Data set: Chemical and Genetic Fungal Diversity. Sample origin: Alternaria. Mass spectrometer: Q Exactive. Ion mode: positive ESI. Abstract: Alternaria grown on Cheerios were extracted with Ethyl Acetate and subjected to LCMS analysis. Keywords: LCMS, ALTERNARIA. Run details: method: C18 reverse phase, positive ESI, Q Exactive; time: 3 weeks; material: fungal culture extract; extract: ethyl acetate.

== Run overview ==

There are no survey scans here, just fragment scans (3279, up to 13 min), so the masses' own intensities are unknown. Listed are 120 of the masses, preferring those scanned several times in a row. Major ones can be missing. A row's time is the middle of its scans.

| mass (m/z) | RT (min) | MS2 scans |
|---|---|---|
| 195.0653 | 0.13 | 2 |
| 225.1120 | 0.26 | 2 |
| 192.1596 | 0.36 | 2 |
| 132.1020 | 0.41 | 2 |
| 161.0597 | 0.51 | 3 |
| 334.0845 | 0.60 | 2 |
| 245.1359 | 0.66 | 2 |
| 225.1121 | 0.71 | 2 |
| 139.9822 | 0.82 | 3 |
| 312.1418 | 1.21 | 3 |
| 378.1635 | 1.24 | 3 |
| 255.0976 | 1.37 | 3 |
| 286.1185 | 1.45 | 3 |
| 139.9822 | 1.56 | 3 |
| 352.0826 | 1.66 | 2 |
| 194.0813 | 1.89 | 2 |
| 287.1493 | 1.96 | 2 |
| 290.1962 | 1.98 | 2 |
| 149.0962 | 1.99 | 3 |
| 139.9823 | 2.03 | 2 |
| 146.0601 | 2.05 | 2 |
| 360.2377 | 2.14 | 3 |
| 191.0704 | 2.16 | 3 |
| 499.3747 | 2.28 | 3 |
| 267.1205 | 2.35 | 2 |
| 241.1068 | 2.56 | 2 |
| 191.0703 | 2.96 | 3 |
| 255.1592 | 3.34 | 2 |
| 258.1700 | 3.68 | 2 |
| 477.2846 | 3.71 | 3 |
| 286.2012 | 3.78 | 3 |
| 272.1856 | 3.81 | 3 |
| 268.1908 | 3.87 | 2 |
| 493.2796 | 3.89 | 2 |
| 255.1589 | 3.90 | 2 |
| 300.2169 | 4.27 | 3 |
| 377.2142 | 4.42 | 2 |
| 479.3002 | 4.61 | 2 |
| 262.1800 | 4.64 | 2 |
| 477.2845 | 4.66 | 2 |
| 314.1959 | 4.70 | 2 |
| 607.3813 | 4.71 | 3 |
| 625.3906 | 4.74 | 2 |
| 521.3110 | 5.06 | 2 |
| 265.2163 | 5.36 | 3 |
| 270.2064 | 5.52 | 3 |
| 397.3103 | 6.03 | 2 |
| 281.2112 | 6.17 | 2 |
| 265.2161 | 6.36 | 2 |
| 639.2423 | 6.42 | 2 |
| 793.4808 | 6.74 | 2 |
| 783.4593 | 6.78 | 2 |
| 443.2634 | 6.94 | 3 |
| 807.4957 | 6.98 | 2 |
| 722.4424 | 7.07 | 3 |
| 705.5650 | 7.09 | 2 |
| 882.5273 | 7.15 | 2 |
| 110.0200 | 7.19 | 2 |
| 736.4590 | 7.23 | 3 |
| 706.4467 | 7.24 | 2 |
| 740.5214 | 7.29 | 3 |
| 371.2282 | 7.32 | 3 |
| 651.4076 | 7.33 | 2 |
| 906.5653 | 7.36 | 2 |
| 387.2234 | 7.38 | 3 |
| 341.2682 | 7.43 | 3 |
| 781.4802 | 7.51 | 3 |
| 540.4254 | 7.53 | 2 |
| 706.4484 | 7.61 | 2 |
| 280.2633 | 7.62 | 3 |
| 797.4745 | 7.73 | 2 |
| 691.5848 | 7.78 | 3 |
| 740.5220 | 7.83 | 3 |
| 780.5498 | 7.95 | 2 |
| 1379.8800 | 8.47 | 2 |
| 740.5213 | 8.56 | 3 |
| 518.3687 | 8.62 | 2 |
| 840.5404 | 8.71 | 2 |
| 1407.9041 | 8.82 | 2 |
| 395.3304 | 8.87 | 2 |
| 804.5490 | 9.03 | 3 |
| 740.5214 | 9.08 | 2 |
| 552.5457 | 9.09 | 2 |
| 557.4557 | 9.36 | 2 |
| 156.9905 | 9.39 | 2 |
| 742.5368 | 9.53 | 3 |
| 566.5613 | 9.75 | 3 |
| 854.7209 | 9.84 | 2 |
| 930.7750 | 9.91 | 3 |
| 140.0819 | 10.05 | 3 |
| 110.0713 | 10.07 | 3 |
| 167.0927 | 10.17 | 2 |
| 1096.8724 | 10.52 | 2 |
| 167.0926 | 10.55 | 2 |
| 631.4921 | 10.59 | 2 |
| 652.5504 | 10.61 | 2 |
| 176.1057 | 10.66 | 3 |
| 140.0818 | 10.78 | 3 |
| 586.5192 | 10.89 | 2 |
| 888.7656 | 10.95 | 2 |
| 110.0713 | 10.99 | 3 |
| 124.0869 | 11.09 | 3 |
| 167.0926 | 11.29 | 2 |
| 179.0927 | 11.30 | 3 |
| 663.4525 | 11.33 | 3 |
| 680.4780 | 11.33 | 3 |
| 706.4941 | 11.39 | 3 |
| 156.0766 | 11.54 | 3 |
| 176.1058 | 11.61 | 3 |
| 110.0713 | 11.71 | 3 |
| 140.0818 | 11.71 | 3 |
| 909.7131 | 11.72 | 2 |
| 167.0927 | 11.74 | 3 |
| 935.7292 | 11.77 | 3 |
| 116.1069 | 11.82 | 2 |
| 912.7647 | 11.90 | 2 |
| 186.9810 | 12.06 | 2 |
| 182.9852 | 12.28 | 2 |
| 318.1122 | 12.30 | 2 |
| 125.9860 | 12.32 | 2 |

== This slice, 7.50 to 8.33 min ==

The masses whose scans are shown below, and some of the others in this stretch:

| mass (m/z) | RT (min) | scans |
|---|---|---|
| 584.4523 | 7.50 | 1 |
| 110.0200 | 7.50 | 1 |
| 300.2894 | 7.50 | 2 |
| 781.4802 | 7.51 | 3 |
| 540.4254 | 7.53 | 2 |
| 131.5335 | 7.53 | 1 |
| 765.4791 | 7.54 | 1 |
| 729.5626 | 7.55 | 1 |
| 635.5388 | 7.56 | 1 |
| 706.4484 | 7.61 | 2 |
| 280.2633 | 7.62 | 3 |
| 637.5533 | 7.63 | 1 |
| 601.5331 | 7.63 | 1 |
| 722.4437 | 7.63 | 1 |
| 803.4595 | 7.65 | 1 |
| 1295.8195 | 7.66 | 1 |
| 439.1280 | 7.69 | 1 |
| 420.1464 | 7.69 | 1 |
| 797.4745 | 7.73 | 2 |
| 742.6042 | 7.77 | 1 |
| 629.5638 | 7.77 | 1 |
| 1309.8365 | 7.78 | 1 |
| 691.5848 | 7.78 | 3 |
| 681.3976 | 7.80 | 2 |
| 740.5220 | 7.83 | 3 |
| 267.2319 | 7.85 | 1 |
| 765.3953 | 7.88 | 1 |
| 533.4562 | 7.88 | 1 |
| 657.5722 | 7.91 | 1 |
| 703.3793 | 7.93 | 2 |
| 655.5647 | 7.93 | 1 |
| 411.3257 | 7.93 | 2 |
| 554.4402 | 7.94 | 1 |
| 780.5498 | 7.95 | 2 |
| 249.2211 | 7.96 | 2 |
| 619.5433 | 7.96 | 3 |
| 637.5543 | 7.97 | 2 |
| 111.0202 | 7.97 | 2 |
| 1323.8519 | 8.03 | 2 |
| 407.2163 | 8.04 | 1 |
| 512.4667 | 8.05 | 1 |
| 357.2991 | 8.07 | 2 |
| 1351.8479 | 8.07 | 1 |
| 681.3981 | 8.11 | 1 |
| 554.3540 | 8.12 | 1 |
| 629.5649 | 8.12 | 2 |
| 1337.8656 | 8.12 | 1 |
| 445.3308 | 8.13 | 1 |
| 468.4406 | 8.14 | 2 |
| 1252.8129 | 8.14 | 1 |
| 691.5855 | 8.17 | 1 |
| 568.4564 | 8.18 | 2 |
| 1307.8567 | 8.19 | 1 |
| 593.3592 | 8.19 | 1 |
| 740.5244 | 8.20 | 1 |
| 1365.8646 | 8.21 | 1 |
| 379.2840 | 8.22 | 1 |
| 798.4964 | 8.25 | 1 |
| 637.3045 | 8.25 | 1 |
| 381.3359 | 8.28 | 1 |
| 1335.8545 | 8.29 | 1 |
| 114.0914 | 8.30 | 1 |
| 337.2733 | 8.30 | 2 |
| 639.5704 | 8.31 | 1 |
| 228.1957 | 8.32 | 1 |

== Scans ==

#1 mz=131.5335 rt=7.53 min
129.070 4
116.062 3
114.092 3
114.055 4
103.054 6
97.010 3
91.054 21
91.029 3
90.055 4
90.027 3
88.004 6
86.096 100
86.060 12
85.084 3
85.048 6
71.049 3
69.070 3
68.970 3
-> No confident formula. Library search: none.

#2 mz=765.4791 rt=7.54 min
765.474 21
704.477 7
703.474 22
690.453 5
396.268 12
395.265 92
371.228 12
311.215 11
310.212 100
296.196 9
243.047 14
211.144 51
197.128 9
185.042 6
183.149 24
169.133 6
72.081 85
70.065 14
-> Low-mass fragments fit 169.133 C9H17N2O+, 72.081 C4H10N+, 70.065 C4H8N+. No confident formula. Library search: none.

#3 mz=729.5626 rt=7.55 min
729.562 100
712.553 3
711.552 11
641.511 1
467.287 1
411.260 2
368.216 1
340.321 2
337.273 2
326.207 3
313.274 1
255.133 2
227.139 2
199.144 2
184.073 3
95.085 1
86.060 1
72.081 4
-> Formula only (level 4): C40H76N2O9, [M+H]+.
Peak assignments:
  72.081 = C4H10N+
  86.060 = C4H8NO+
  95.085 = C7H11+
  199.144 = C10H19N2O2+
  227.139 = C11H19N2O3+
  255.133 = C12H19N2O4+
  313.274 = C19H37O3+
  337.273 = C21H37O3+
  340.321 = C21H42NO2+
  411.260 = C22H37NO6+•
  641.511 = C36H69N2O7+ (C4H8O2 lost)
  711.552 = C40H75N2O8+ (H2O lost)
  729.562 = C40H77N2O9+ (precursor)

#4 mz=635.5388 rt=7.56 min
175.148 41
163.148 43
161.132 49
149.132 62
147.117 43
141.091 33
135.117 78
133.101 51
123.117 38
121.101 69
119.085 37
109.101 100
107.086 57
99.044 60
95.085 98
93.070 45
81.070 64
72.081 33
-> Low-mass fragments fit 163.148 C12H19+, 161.132 C12H17+, 149.132 C11H17+, 147.117 C11H15+, 141.091 C8H13O2+, 135.117 C10H15+, 133.101 C10H13+, 123.117 C9H15+, 119.085 C9H11+, 109.101 C8H13+, 107.086 C8H11+, 99.044 C5H7O2+, 95.085 C7H11+, 93.070 C7H9+, 81.070 C6H9+, 72.081 C4H10N+. No confident formula. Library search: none.

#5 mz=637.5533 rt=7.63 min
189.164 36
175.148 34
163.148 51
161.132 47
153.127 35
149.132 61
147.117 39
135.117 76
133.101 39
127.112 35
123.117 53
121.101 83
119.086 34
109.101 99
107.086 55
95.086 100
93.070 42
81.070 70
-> Low-mass fragments fit 163.148 C12H19+, 161.132 C12H17+, 153.127 C10H17O+, 149.132 C11H17+, 147.117 C11H15+, 135.117 C10H15+, 133.101 C10H13+, 127.112 C8H15O+, 123.117 C9H15+, 119.086 C9H11+, 109.101 C8H13+, 107.086 C8H11+, 95.086 C7H11+, 93.070 C7H9+, 81.070 C6H9+. No confident formula. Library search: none.

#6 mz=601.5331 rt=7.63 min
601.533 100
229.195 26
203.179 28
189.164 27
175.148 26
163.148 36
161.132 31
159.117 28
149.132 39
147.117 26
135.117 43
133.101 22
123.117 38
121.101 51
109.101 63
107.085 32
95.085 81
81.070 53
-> Tentative formulas, best first: C43H69O+ 0.82. If right, neutral C43H68O, [M+H]+. Assuming C43H69O+: peaks explained: 229.195 C17H25+, 203.179 C15H23+, 189.164 C14H21+, 175.148 C13H19+, 163.148 C12H19+, 161.132 C12H17+, 159.117 C12H15+, 149.132 C11H17+, 147.117 C11H15+, 135.117 C10H15+, 133.101 C10H13+, 123.117 C9H15+, 109.101 C8H13+, 107.085 C8H11+, 95.085 C7H11+, 81.070 C6H9+. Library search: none.

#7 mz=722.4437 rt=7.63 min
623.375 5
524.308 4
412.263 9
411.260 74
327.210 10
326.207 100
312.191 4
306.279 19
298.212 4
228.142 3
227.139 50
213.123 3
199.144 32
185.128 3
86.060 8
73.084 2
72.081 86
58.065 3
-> Best ion formula, uncertain: C35H60N7O9+.
Peak assignments:
  72.081 = C4H10N+
  86.060 = C4H8NO+
  199.144 = C10H19N2O2+
  227.139 = C11H19N2O3+
  298.212 = C15H28N3O3+
  306.279 = C20H36NO+
  326.207 = C16H28N3O4+
  623.375 = C30H51N6O8+ (C5H9NO lost)

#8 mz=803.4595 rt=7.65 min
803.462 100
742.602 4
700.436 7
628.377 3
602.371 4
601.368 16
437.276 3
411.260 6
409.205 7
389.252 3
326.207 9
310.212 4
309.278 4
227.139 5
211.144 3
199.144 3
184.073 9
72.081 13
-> Low-mass fragments fit 72.081 C4H10N+. No confident formula. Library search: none.

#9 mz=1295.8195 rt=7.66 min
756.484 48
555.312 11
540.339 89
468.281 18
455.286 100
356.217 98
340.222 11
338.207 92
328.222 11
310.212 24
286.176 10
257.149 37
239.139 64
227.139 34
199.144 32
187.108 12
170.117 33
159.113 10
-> Low-mass fragments fit 170.117 C9H16NO2+, 159.113 C7H15N2O2+. No confident formula. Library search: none.

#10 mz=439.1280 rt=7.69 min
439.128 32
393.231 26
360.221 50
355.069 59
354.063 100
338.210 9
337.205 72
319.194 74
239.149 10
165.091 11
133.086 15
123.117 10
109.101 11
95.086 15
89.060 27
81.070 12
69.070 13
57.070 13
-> Best ion formula, uncertain: C23H25ClNaO5+. This scan alone may not settle the call.
Peak assignments:
  57.070 = C4H9+
  69.070 = C5H9+
  81.070 = C6H9+
  95.086 = C7H11+
  109.101 = C8H13+
  123.117 = C9H15+
  165.091 = C10H13O2+
  354.063 = C18H16ClNaO4+•
  355.069 = C18H17ClNaO4+ (C5H8O lost)
  439.128 = C23H25ClNaO5+ (precursor)

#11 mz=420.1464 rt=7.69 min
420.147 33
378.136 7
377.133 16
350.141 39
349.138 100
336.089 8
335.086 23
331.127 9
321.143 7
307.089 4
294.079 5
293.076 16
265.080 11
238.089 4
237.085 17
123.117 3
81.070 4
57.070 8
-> Low-mass fragments fit 57.070 C4H9+. No confident formula. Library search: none.

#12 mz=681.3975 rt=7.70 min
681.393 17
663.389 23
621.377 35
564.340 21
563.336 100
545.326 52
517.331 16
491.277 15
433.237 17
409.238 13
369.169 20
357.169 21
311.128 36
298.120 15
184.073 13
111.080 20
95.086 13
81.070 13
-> Losses from the precursor: H2O to 663.389, C2H4O2 to 621.377. Low-mass fragments fit 111.080 C7H11O+, 95.086 C7H11+, 81.070 C6H9+. Tentative formulas, best first: C32H61N2O11S+ 0.20. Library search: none.

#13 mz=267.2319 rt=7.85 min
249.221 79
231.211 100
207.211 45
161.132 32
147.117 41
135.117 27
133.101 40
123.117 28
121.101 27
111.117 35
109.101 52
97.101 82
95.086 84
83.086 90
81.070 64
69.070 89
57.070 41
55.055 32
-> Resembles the [M+H]+ spectrum of FA 18:2 (m/z 281.2475); the precursor differs by -CH2. Formula C17H30O2, [M+H]+. Reads as one CH2 fewer (demethylated form or lower homolog).
Peak assignments:
  55.055 = C4H7+
  57.070 = C4H9+
  69.070 = C5H9+ (C12H22O2 lost)
  81.070 = C6H9+ (C11H22O2 lost)
  83.086 = C6H11+ (C11H20O2 lost)
  95.086 = C7H11+ (C10H20O2 lost)
  97.101 = C7H13+ (C10H18O2 lost)
  109.101 = C8H13+ (C9H18O2 lost)
  111.117 = C8H15+ (C9H16O2 lost)
  123.117 = C9H15+ (C8H16O2 lost)
  133.101 = C10H13+
  135.117 = C10H15+ (C7H16O2 lost)
  207.211 = C15H27+ (C2H4O2 lost)
  231.211 = C17H27+ (2 H2O lost)
  249.221 = C17H29O+ (H2O lost)

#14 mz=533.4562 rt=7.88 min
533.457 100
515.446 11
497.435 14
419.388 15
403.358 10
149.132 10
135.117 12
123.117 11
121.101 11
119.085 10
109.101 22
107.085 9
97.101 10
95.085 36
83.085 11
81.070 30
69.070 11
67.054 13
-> Comes out with scan 13, and the two masses fit one molecule, C17H30O2, as [M+H]+ there and [2M+H]+ here. The ion is then C34H61O4+.
Peak assignments:
  67.054 = C5H7+
  69.070 = C5H9+
  81.070 = C6H9+
  83.085 = C6H11+
  95.085 = C7H11+
  97.101 = C7H13+
  107.085 = C8H11+
  109.101 = C8H13+
  119.085 = C9H11+
  123.117 = C9H15+
  135.117 = C10H15+
  149.132 = C11H17+
  403.358 = C27H47O2+ (C7H14O2 lost)
  419.388 = C28H51O2+ (C6H10O2 lost)
  497.435 = C34H57O2+ (2 H2O lost)
  515.446 = C34H59O3+ (H2O lost)
  533.457 = C34H61O4+ (precursor)

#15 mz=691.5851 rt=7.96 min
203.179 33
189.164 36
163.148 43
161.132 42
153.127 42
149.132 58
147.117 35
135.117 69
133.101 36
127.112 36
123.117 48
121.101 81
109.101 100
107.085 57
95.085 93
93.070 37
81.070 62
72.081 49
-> Low-mass fragments fit 163.148 C12H19+, 161.132 C12H17+, 153.127 C10H17O+, 149.132 C11H17+, 147.117 C11H15+, 135.117 C10H15+, 133.101 C10H13+, 127.112 C8H15O+, 123.117 C9H15+, 109.101 C8H13+, 107.085 C8H11+, 95.085 C7H11+, 93.070 C7H9+, 81.070 C6H9+, 72.081 C4H10N+. No confident formula. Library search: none.

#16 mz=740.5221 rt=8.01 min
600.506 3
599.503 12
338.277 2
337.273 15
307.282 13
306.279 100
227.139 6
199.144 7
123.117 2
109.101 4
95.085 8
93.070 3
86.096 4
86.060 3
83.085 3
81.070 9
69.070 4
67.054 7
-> Likely formula C41H74NO8P ([M+H]+, ion C41H75NO8P+).
Peak assignments:
  67.054 = C5H7+
  81.070 = C6H9+
  95.085 = C7H11+
  306.279 = C20H36NO+
  337.273 = C21H37O3+
  599.503 = C39H67O4+ (C2H8NO4P lost)

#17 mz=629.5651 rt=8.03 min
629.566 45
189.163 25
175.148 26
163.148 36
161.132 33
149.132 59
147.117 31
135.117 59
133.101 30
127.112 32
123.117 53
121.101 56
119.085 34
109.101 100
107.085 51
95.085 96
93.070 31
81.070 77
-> Tentative formulas, best first: C45H73O+ 0.89. If right, neutral C45H72O, [M+H]+. Assuming C45H73O+: assigned product ions: 189.163 C14H21+, 175.148 C13H19+, 163.148 C12H19+, 161.132 C12H17+, 149.132 C11H17+, 147.117 C11H15+, 135.117 C10H15+, 133.101 C10H13+, 127.112 C8H15O+, 123.117 C9H15+, 119.085 C9H11+, 109.101 C8H13+, 107.085 C8H11+, 95.085 C7H11+, 93.070 C7H9+, 81.070 C6H9+. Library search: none.

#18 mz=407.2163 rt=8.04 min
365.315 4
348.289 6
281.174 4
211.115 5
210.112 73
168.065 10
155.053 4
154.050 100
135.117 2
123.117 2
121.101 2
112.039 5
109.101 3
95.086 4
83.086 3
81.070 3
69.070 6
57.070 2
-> Low-mass fragments fit 168.065 C8H10NO3+, 154.050 C7H8NO3+, 69.070 C5H9+. No confident formula. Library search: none.

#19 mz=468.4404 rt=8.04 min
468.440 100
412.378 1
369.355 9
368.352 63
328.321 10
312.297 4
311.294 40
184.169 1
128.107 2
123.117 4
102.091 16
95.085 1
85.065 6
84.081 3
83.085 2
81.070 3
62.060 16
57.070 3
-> Likely CCCCCCCCCCCCCCCCCC(=O)OCCN1C(C)(C)CC(O)CC1(C)C or a close isomer (C29H57NO3, [M+H]+).
Peak assignments:
  57.070 = C4H9+
  62.060 = C2H8NO+
  81.070 = C6H9+
  84.081 = C5H10N+
  85.065 = C5H9O+
  102.091 = C5H12NO+
  123.117 = C9H15+
  311.294 = C20H39O2+ (C9H19NO lost)
  328.321 = C20H42NO2+ (C9H16O lost)
  368.352 = C23H46NO2+ (C6H12O lost)
  468.440 = C29H58NO3+ (precursor)

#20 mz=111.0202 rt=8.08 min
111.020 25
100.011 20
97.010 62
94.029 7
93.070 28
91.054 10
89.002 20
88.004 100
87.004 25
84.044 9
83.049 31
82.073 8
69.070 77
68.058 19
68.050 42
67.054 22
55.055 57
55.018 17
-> Low-mass fragments fit 55.018 C3H3O+. No confident formula. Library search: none.

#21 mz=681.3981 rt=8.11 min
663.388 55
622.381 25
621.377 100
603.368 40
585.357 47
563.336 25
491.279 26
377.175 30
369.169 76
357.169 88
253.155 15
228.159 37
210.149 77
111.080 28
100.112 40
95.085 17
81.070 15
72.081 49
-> Losses from the precursor: H2O to 663.388, C2H4O2 to 621.377. Tentative formulas, best first: C32H61N2O11S+ 0.68. Assuming C32H61N2O11S+: assigned product ions: 663.388 C32H59N2O10S+, 621.377 C30H57N2O9S+, 603.368 C30H55N2O8S+, 585.357 C30H53N2O7S+, 563.336 C27H51N2O8S+, 491.279 C23H43N2O7S+, 377.175 C16H29N2O6S+, 253.155 C13H21N2O3+, 228.159 C12H22NO3+, 210.149 C12H20NO2+, 111.080 C7H11O+, 100.112 C6H14N+, 95.085 C7H11+, 81.070 C6H9+, 72.081 C4H10N+. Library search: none.

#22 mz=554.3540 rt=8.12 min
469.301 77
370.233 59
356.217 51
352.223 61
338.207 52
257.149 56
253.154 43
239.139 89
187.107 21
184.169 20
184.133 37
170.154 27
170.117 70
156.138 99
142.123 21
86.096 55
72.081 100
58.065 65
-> Low-mass fragments fit 170.154 C10H20NO+, 170.117 C9H16NO2+, 156.138 C9H18NO+, 142.123 C8H16NO+, 86.096 C5H12N+, 72.081 C4H10N+, 58.065 C3H8N+. Often a marker: 86.096 (leucine or isoleucine immonium); isomers are possible. No confident formula. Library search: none.

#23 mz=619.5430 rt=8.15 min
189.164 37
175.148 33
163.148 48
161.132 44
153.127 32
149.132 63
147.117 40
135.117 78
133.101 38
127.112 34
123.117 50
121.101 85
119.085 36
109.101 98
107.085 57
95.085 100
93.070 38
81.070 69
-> Tentative formulas, best first: C43H71O2+ 0.90. Assuming C43H71O2+: assigned product ions: 189.164 C14H21+, 175.148 C13H19+, 163.148 C12H19+, 161.132 C12H17+, 153.127 C10H17O+, 149.132 C11H17+, 147.117 C11H15+, 135.117 C10H15+, 133.101 C10H13+, 127.112 C8H15O+, 123.117 C9H15+, 119.085 C9H11+, 109.101 C8H13+, 107.085 C8H11+, 95.085 C7H11+, 93.070 C7H9+, 81.070 C6H9+. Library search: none.

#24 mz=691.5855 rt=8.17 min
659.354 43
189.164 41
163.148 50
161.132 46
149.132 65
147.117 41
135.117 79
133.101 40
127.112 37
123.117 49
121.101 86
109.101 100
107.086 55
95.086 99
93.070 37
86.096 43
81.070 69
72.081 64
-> Low-mass fragments fit 163.148 C12H19+, 161.132 C12H17+, 149.132 C11H17+, 147.117 C11H15+, 135.117 C10H15+, 133.101 C10H13+, 127.112 C8H15O+, 123.117 C9H15+, 109.101 C8H13+, 107.086 C8H11+, 95.086 C7H11+, 93.070 C7H9+, 86.096 C5H12N+, 81.070 C6H9+, 72.081 C4H10N+. Often a marker: 86.096 (leucine or isoleucine immonium); isomers are possible. No confident formula. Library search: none.

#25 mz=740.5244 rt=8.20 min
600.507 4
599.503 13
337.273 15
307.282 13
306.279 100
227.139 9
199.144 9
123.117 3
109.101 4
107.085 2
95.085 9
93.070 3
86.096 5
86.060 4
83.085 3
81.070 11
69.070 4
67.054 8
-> Likely formula C41H74NO8P ([M+H]+, ion C41H75NO8P+).
Peak assignments:
  67.054 = C5H7+
  69.070 = C5H9+
  81.070 = C6H9+
  86.096 = C5H12N+
  95.085 = C7H11+
  109.101 = C8H13+
  306.279 = C20H36NO+
  337.273 = C21H37O3+
  599.503 = C39H67O4+ (C2H8NO4P lost)

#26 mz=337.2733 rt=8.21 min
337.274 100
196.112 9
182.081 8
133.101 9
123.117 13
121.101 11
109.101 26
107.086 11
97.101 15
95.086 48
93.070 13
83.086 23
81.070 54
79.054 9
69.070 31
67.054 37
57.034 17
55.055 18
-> Probably MG 18:2, C21H38O4, as [M+H-H2O]+.
Peak assignments:
  55.055 = C4H7+
  57.034 = C3H5O+
  67.054 = C5H7+
  69.070 = C5H9+
  79.054 = C6H7+
  81.070 = C6H9+
  83.086 = C6H11+
  93.070 = C7H9+
  95.086 = C7H11+
  97.101 = C7H13+
  107.086 = C8H11+
  109.101 = C8H13+
  123.117 = C9H15+
  133.101 = C10H13+
  337.274 = C21H37O3+ (precursor)

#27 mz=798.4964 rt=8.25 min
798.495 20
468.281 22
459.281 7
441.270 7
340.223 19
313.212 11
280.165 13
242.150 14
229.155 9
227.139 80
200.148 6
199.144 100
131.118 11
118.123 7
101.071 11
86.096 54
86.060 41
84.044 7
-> Likely formula C38H67N7O11 ([M+H]+, ion C38H68N7O11+).
Peak assignments:
  84.044 = C4H6NO+
  86.060 = C4H8NO+
  86.096 = C5H12N+
  101.071 = C4H9N2O+
  118.123 = C6H16NO+
  131.118 = C6H15N2O+
  199.144 = C10H19N2O2+
  227.139 = C11H19N2O3+
  229.155 = C11H21N2O3+
  242.150 = C11H20N3O3+
  280.165 = C14H22N3O3+
  313.212 = C16H29N2O4+
  340.223 = C17H30N3O4+
  798.495 = C38H68N7O11+ (precursor)

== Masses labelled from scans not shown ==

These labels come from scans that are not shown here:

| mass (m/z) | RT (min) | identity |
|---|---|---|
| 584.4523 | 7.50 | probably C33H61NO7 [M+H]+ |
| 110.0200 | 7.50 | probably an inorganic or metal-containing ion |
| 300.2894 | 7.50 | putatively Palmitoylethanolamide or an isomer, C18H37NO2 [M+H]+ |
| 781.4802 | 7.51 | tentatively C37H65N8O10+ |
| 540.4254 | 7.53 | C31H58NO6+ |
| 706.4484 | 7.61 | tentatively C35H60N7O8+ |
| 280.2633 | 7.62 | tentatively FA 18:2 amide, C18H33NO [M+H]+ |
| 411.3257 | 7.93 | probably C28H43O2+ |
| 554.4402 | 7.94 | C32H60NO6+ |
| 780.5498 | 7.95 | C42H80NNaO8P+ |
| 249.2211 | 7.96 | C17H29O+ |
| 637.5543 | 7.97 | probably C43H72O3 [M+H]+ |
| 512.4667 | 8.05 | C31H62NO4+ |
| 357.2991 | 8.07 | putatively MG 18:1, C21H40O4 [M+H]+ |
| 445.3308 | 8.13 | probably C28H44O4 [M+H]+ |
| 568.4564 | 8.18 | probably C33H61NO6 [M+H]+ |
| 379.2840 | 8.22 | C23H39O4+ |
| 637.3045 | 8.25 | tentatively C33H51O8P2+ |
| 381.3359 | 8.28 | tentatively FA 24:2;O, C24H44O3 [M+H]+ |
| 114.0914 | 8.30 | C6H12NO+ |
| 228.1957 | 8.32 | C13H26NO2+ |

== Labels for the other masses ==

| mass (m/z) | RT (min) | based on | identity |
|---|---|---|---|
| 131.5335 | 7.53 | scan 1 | not assigned |
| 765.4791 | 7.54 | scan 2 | not assigned |
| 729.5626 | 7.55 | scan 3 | probably C40H76N2O9 [M+H]+ |
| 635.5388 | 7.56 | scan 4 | not assigned |
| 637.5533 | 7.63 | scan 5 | not assigned |
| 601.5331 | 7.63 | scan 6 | not assigned |
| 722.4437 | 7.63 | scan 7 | tentatively C35H60N7O9+ |
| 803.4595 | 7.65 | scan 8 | not assigned |
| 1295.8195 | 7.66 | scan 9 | not assigned |
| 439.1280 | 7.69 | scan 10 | tentatively C23H25ClNaO5+ |
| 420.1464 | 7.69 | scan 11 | not assigned |
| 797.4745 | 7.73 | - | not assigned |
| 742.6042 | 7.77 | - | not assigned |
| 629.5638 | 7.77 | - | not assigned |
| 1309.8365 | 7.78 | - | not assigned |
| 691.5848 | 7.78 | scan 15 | not assigned |
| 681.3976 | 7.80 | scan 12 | not assigned |
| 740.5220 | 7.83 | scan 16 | probably C41H74NO8P [M+H]+ |
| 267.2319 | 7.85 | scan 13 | probably C17H30O2 [M+H]+ |
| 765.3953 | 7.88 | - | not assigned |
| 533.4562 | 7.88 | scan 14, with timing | probably [2M+H]+ of the molecule that gives 267.2319 (C17H30O2) |
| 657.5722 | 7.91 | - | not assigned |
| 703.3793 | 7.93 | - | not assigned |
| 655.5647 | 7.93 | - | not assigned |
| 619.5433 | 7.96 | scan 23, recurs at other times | not assigned (perhaps background, or a peak's tail) |
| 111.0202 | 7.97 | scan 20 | not assigned |
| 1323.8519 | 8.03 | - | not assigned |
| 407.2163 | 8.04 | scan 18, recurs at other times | not assigned (perhaps background, or a peak's tail) |
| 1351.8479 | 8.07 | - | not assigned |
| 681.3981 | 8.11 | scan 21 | not assigned |
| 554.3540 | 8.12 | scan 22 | not assigned |
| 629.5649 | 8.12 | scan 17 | not assigned |
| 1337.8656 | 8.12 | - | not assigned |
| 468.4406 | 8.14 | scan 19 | likely CCCCCCCCCCCCCCCCCC(=O)OCCN1C(C)(C)CC(O)CC1(C)C or an isomer, C29H57NO3 [M+H]+, usually a lab contaminant |
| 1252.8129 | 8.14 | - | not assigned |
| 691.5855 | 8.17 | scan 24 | not assigned |
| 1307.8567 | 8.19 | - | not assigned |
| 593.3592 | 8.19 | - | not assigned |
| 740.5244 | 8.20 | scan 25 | probably C41H74NO8P [M+H]+ |
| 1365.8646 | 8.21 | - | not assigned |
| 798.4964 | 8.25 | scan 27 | probably C38H67N7O11 [M+H]+ |
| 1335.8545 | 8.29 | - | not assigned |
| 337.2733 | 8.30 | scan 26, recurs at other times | likely MG 18:2, C21H38O4 [M+H-H2O]+ (perhaps background, or a peak's tail) |
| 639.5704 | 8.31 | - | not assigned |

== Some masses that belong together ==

- At 7.85 min, 2 masses probably come from one molecule, C17H30O2: 267.2319 [M+H]+ and 533.4562 [2M+H]+.